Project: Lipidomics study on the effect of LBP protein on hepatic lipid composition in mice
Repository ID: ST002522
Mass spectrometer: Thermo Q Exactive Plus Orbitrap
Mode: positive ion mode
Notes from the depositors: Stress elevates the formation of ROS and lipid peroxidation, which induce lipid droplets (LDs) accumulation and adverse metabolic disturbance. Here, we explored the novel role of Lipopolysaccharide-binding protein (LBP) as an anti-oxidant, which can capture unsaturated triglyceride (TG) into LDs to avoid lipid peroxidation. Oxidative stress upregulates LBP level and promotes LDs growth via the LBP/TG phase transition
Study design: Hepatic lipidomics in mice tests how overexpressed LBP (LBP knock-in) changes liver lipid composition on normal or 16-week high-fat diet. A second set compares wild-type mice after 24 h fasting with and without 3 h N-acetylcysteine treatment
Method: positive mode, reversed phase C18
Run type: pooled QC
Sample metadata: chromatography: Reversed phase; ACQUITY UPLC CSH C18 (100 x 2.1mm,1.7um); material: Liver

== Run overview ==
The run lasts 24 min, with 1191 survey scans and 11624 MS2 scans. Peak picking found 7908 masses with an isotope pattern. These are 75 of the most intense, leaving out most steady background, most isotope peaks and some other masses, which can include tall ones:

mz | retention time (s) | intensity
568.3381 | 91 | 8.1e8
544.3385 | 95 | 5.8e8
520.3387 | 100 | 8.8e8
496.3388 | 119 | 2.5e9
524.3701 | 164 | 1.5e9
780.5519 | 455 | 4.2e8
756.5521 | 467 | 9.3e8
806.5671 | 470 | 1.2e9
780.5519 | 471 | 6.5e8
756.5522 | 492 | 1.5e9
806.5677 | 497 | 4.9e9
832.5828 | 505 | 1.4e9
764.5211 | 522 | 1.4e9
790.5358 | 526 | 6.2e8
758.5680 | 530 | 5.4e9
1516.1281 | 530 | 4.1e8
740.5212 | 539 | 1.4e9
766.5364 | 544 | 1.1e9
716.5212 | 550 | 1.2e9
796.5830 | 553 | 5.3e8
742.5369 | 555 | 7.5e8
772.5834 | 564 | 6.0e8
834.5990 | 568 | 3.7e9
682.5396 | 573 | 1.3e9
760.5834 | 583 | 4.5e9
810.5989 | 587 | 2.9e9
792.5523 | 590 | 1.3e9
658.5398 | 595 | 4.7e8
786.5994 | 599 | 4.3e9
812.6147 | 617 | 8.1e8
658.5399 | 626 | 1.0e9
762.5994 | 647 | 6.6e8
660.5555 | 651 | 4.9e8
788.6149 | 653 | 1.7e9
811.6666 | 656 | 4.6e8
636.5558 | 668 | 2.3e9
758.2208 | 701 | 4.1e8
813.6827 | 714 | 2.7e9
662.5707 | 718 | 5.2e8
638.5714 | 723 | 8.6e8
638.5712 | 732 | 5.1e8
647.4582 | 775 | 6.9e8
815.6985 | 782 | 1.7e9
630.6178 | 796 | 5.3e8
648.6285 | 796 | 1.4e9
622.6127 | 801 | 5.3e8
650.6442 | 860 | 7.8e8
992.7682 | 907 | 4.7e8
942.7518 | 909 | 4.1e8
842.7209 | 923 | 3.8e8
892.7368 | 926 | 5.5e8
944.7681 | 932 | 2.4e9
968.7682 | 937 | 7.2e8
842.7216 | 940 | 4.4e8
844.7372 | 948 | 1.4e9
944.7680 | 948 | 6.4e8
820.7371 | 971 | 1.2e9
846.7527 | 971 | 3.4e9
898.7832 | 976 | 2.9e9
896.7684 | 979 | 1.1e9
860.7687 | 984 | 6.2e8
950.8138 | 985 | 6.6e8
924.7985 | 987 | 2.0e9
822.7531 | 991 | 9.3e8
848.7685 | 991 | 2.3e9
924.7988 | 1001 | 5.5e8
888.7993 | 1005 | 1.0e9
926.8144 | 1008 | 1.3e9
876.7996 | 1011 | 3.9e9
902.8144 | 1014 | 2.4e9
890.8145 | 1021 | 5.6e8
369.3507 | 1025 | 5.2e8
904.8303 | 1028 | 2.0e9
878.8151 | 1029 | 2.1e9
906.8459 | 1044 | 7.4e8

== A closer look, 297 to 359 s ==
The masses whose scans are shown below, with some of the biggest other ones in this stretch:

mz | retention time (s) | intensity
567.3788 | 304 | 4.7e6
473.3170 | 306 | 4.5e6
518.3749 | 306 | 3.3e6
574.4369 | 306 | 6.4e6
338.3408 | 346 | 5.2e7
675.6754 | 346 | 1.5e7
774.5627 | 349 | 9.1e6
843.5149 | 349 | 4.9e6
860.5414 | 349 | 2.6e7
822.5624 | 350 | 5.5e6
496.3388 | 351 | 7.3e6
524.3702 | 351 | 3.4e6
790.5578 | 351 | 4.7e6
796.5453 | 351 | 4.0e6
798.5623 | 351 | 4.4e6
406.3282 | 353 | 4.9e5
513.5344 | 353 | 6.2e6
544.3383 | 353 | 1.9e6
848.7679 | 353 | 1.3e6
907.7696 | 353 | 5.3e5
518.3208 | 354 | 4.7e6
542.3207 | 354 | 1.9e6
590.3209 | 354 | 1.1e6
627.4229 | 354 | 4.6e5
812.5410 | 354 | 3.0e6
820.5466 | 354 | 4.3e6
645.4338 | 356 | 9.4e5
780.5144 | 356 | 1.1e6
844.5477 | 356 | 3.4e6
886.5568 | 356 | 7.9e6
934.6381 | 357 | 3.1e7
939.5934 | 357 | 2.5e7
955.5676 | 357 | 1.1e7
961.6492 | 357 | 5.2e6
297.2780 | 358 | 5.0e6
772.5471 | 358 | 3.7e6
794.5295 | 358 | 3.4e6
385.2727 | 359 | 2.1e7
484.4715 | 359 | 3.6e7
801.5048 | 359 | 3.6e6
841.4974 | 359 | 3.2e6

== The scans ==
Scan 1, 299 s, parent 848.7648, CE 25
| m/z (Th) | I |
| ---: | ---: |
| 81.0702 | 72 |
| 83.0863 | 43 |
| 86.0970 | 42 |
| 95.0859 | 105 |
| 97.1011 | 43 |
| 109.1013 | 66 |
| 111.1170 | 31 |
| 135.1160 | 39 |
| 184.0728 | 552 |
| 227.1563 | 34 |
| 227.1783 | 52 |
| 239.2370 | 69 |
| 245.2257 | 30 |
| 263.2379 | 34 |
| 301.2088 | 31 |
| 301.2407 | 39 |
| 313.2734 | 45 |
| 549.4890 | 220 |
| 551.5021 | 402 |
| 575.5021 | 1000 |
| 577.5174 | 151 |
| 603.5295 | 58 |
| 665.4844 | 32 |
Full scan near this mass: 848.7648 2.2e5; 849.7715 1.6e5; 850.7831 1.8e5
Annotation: triacylglycerol; TG 50:2; C53H98O6; [M+NH4]+. Only the total of carbons and double bonds is known.
Peak formulas, by exact mass: 81.0702 = C6H9+; 83.0863 = C6H11+; 95.0859 = C7H11+; 97.1011 = C7H13+; 109.1013 = C8H13+; 239.2370 = C16H31O+; 313.2734 = C19H37O3+; 549.4890 = C35H65O4+; 575.5021 = C37H67O4+

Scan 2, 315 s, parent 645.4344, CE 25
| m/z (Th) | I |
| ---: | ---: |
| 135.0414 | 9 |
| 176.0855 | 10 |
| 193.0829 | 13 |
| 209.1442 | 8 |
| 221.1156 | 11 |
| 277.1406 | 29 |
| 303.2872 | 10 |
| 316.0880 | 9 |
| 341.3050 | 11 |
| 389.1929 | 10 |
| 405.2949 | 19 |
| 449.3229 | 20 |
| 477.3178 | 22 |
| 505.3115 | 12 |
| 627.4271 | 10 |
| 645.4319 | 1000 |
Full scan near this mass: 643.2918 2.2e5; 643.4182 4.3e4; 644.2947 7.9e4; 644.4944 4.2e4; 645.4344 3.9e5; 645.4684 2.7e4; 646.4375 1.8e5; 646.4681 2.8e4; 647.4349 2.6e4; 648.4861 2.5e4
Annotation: Best ion formula, uncertain: C36H62NaO8+. This ion alone may not settle the call.
Peak formulas, by exact mass: 135.0414 = C6H8NaO2+; 221.1156 = C11H18NaO3+; 277.1406 = C14H22NaO4+; 341.3050 = C21H41O3+; 389.1929 = C20H30NaO6+; 449.3229 = C25H46NaO5+; 477.3178 = C26H46NaO6+; 627.4271 = C36H60NaO7+ loss of H2O; 645.4319 = precursor

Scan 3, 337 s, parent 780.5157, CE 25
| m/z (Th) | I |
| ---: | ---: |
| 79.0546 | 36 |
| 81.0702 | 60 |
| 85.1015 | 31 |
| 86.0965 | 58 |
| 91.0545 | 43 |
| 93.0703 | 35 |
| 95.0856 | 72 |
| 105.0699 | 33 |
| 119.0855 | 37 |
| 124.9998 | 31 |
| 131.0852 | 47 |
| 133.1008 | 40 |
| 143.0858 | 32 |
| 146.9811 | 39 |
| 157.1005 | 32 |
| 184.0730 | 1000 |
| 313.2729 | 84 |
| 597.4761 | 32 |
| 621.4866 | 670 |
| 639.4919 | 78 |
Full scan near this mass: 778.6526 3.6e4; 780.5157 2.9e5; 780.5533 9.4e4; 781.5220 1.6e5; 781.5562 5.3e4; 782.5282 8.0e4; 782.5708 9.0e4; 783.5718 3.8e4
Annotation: The ion is C43H75NO9P+. Likely class: Glycerophospholipids.
Peak formulas, by exact mass: 81.0702 = C6H9+; 86.0965 = C5H12N+; 91.0545 = C7H7+; 95.0856 = C7H11+; 131.0852 = C10H11+; 184.0730 = C5H15NO4P+; 639.4919 = C41H68O3P+

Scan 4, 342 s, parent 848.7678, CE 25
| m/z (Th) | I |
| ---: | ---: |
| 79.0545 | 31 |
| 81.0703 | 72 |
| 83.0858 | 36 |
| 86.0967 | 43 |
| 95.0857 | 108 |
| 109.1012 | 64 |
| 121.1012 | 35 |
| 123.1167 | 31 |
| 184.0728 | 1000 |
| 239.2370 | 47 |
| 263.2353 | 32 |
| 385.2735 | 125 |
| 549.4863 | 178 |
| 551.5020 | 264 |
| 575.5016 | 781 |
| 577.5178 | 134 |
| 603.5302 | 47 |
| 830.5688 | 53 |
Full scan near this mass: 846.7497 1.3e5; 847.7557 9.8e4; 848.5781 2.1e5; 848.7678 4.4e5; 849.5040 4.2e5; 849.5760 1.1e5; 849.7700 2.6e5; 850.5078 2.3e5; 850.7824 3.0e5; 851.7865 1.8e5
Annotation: triacylglycerol; TG 50:2; C53H98O6; [M+NH4]+. Only the total of carbons and double bonds is known.
Peak formulas, by exact mass: 81.0703 = C6H9+; 95.0857 = C7H11+; 109.1012 = C8H13+; 239.2370 = C16H31O+; 385.2735 = C25H37O3+; 577.5178 = C37H69O4+

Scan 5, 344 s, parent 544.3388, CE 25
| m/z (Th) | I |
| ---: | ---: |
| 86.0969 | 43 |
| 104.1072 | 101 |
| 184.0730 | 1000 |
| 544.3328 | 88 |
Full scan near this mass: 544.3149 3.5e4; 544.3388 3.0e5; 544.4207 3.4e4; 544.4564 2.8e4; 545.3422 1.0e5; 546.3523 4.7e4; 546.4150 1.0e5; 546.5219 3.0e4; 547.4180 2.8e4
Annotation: Level 3: LPC 20:4 | C28H50NO7P | [M+H]+. The chain is known only by its carbons and double bonds.
Peak formulas, by exact mass: 86.0969 = C5H12N+; 104.1072 = C5H14NO+; 184.0730 = C5H15NO4P+

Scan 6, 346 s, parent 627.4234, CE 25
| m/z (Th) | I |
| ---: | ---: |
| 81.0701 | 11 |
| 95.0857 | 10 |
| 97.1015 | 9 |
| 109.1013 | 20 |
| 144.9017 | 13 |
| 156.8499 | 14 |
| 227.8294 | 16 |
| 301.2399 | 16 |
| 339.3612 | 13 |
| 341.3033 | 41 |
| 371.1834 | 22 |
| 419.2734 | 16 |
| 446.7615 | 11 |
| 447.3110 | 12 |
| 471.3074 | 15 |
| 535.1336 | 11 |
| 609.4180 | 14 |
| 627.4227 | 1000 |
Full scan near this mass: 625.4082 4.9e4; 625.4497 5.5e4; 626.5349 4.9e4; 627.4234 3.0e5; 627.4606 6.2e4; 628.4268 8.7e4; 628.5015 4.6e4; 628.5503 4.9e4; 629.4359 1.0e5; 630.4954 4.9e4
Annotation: Best ion formula, uncertain: C36H60NaO7+. This scan alone may not settle the call.

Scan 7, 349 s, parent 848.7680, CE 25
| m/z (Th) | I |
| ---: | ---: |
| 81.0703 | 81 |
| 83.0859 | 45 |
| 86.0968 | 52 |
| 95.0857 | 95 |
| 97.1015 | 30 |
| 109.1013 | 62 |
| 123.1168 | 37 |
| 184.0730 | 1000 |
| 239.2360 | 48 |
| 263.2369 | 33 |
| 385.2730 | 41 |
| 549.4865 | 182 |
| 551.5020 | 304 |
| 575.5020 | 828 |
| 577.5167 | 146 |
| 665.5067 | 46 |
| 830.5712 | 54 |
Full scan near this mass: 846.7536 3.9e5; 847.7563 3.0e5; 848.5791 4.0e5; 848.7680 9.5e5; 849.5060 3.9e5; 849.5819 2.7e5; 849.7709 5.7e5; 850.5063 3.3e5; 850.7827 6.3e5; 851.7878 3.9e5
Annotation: triacylglycerol; TG 50:2; C53H98O6; [M+NH4]+.
Peak formulas, by exact mass: 81.0703 = C6H9+; 83.0859 = C6H11+; 95.0857 = C7H11+; 109.1013 = C8H13+; 385.2730 = C25H37O3+

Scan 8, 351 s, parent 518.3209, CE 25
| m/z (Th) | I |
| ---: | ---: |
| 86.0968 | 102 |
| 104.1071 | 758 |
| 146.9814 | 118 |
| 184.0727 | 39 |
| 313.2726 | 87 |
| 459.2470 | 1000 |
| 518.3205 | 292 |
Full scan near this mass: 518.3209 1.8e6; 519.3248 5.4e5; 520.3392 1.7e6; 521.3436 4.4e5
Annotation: C24H50NO7P, seen as [M+Na]+: LPC 16:0. Class: lysophosphatidylcholine.
Peak formulas, by exact mass: 86.0968 = C5H12N+; 104.1071 = C5H14NO+; 146.9814 = C2H5NaO4P+; 518.3205 = precursor

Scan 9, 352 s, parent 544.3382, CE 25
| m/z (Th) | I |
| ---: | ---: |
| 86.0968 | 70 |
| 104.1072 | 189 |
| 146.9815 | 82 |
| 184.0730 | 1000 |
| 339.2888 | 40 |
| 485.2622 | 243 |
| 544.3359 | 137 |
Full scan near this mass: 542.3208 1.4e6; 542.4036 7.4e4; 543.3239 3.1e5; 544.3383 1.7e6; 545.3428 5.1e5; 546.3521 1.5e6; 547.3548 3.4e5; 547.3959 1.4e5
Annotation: [M+H]+ of LPC 20:4, C28H50NO7P.
Peak formulas, by exact mass: 86.0968 = C5H12N+; 104.1072 = C5H14NO+; 184.0730 = C5H15NO4P+; 339.2888 = C21H39O3+; 544.3359 = precursor

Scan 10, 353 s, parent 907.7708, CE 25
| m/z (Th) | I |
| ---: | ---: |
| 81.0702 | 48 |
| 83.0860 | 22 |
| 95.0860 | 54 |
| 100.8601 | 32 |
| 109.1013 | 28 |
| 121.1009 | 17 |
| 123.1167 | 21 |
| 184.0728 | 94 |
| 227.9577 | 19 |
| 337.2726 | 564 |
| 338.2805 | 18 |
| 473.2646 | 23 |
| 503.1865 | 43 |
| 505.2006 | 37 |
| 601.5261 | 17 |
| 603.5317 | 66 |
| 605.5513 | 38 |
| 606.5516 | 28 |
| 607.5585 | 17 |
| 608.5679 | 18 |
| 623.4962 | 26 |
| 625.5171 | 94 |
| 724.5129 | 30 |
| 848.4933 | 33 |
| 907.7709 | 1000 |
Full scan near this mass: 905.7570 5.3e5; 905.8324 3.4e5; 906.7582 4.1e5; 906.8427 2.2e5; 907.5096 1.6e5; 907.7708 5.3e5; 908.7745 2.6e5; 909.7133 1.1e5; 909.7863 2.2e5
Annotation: C57H104NaO6+; most likely C57H104O6 as [M+Na]+. No structure assigned. Likely class: Glycerolipids.
Peak formulas, by exact mass: 81.0702 = C6H9+; 95.0860 = C7H11+; 109.1013 = C8H13+; 337.2726 = C19H38NaO3+; 603.5317 = C37H72NaO4+; 625.5171 = C39H70NaO4+; 907.7709 = precursor

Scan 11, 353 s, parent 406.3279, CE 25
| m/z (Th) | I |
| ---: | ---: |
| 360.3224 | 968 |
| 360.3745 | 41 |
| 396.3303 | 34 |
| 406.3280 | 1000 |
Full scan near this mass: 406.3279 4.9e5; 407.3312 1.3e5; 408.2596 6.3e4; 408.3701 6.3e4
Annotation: Best ion formula, uncertain: C23H45NNaO3+. This ion alone may not settle the call.

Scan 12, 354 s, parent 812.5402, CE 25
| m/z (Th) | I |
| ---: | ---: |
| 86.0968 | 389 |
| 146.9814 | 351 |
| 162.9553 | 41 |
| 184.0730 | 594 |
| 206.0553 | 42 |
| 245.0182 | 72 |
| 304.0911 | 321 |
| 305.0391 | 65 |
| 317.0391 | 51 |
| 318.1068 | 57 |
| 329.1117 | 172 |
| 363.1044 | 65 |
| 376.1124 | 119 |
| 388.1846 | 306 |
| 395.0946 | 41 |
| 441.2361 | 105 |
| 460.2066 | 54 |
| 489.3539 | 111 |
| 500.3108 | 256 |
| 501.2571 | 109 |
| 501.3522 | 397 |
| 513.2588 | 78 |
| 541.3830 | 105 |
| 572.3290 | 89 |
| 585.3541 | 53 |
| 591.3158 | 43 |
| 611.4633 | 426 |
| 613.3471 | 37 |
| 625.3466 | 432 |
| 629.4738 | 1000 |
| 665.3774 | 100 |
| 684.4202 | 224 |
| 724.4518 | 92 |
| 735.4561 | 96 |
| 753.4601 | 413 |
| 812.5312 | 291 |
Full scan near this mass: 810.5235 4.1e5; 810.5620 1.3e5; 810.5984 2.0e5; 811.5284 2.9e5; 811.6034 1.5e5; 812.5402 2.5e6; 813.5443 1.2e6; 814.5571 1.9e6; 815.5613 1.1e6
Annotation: A weak lead: PC 34:2;O2, C42H80NO10P, [M+Na]+.
Peak formulas, by exact mass: 86.0968 = C5H12N+; 146.9814 = C2H5NaO4P+; 206.0553 = C5H14NNaO4P+; 245.0182 = C7H11NaO6P+; 460.2066 = C19H36NNaO8P+; 489.3539 = C28H50NaO5+; 500.3108 = C24H48NNaO6P+; 513.2588 = C24H43NaO8P+; 625.3466 = C31H55NaO9P+; 684.4202 = C34H64NNaO9P+; 724.4518 = C37H68NNaO9P+ loss of C5H12O

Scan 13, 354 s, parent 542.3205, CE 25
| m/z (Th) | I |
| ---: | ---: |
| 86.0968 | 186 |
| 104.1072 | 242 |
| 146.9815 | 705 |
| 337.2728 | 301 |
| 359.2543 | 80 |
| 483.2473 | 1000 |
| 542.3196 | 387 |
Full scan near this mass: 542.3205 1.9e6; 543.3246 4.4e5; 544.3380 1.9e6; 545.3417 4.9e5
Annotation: C26H50NNaO7P+; most likely C26H50NO7P as [M+Na]+. No structure assigned. Likely class: Glycerophospholipids.
Peak formulas, by exact mass: 86.0968 = C5H12N+; 104.1072 = C5H14NO+; 146.9815 = C2H5NaO4P+; 337.2728 = C19H38NaO3+; 483.2473 = C23H41NaO7P+ loss of C3H9N; 542.3196 = precursor

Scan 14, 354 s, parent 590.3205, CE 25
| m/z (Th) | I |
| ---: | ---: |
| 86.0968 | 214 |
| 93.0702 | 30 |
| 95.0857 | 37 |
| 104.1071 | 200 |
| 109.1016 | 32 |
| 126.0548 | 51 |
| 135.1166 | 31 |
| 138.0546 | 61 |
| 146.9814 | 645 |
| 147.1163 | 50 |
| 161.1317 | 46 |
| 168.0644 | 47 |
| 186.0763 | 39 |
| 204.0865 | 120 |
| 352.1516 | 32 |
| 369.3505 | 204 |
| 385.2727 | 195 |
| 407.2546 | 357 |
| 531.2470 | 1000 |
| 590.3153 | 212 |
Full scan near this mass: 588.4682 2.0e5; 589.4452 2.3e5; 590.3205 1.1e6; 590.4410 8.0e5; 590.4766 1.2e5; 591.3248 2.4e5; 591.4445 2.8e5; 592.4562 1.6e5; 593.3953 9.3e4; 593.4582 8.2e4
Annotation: Likely the lipid LPC 22:6 (C30H50NO7P, [M+Na]+).
Peak formulas, by exact mass: 86.0968 = C5H12N+; 104.1071 = C5H14NO+; 126.0548 = C6H8NO2+; 138.0546 = C7H8NO2+; 146.9814 = C2H5NaO4P+; 147.1163 = C11H15+; 168.0644 = C6H11NNaO3+; 407.2546 = C18H41NaO6P+; 531.2470 = C27H41NaO7P+ loss of C3H9N

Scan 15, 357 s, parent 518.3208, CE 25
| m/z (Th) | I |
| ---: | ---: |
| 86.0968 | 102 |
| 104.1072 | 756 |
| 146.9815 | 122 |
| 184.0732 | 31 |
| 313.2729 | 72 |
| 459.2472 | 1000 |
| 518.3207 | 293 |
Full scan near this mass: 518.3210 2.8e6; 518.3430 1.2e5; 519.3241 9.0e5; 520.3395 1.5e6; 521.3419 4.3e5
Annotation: Lipid LPC 16:0 (C24H50NO7P, [M+Na]+), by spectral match. Class: lysophosphatidylcholine.
Peak formulas, by exact mass: 86.0968 = C5H12N+; 104.1072 = C5H14NO+; 146.9815 = C2H5NaO4P+; 459.2472 = C21H41NaO7P+ loss of C3H9N; 518.3207 = precursor

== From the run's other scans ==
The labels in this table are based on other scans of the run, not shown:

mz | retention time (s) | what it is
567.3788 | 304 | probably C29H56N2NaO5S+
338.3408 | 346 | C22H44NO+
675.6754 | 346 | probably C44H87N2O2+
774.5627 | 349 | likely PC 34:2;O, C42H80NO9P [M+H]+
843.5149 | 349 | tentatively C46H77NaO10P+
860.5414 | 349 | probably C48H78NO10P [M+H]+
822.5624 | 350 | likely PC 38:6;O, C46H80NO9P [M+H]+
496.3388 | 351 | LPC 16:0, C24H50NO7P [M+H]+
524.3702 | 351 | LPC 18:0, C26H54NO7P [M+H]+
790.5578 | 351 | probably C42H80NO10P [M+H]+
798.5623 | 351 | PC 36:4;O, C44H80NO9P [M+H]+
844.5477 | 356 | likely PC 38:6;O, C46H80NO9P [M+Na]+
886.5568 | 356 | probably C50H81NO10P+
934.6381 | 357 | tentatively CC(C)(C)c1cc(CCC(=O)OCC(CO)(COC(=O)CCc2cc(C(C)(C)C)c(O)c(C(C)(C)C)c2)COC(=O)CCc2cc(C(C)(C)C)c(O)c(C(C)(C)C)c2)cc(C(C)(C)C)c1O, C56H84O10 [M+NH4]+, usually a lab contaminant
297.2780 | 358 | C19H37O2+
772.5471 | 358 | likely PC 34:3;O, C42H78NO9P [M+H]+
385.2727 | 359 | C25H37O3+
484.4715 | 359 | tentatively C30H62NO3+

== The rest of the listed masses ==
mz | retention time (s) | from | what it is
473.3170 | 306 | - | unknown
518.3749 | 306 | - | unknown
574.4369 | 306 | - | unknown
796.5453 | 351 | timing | probably [M+Na]+ of the molecule that gives 774.5627 (likely PC 34:2;O)
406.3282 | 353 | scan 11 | tentatively C23H45NNaO3+
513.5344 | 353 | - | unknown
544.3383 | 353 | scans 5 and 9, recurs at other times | LPC 20:4, C28H50NO7P [M+H]+ (perhaps background, or a peak's tail)
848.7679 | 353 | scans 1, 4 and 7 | TG 50:2, C53H98O6 [M+NH4]+
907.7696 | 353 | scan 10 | probably C57H104O6 [M+Na]+
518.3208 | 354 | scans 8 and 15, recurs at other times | putatively LPC 16:0, C24H50NO7P [M+Na]+ (perhaps background, or a peak's tail)
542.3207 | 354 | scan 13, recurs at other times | probably C26H50NO7P [M+Na]+ (perhaps background, or a peak's tail)
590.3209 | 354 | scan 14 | likely LPC 22:6, C30H50NO7P [M+Na]+
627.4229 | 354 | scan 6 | tentatively C36H60NaO7+
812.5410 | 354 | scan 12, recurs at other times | tentatively PC 34:2;O2, C42H80NO10P [M+Na]+ (perhaps background, or a peak's tail)
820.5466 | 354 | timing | probably [M+Na]+ of the molecule that gives 798.5623 (PC 36:4;O)
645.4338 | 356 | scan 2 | tentatively C36H62NaO8+
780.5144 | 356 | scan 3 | C43H75NO9P+
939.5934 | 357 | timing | probably [M+Na]+ of the molecule that gives 934.6381 (C56H84O10), usually a lab contaminant
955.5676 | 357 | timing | probably [M+K]+ of the molecule that gives 934.6381 (C56H84O10), usually a lab contaminant
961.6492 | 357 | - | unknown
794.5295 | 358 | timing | probably [M+Na]+ of the molecule that gives 772.5471 (likely PC 34:3;O)
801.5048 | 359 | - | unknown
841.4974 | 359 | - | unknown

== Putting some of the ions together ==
- At 349 s, 2 masses probably come from one molecule, likely PC 34:2;O (C42H80NO9P): 774.5627 [M+H]+ and 796.5453 [M+Na]+.
- At 351 s, 2 masses probably come from one molecule, PC 36:4;O (C44H80NO9P): 798.5623 [M+H]+ and 820.5466 [M+Na]+.
- At 357 s, 3 masses probably come from one molecule, tentatively CC(C)(C)c1cc(CCC(=O)OCC(CO)(COC(=O)CCc2cc(C(C)(C)C)c(O)c(C(C)(C)C)c2)COC(=O)CCc2cc(C(C)(C)C)c(O)c(C(C)(C)C)c2)cc(C(C)(C)C)c1O (C56H84O10), usually a lab contaminant: 934.6381 [M+NH4]+, 939.5934 [M+Na]+ and 955.5676 [M+K]+.
- At 358 s, 2 masses probably come from one molecule, likely PC 34:3;O (C42H78NO9P): 772.5471 [M+H]+ and 794.5295 [M+Na]+.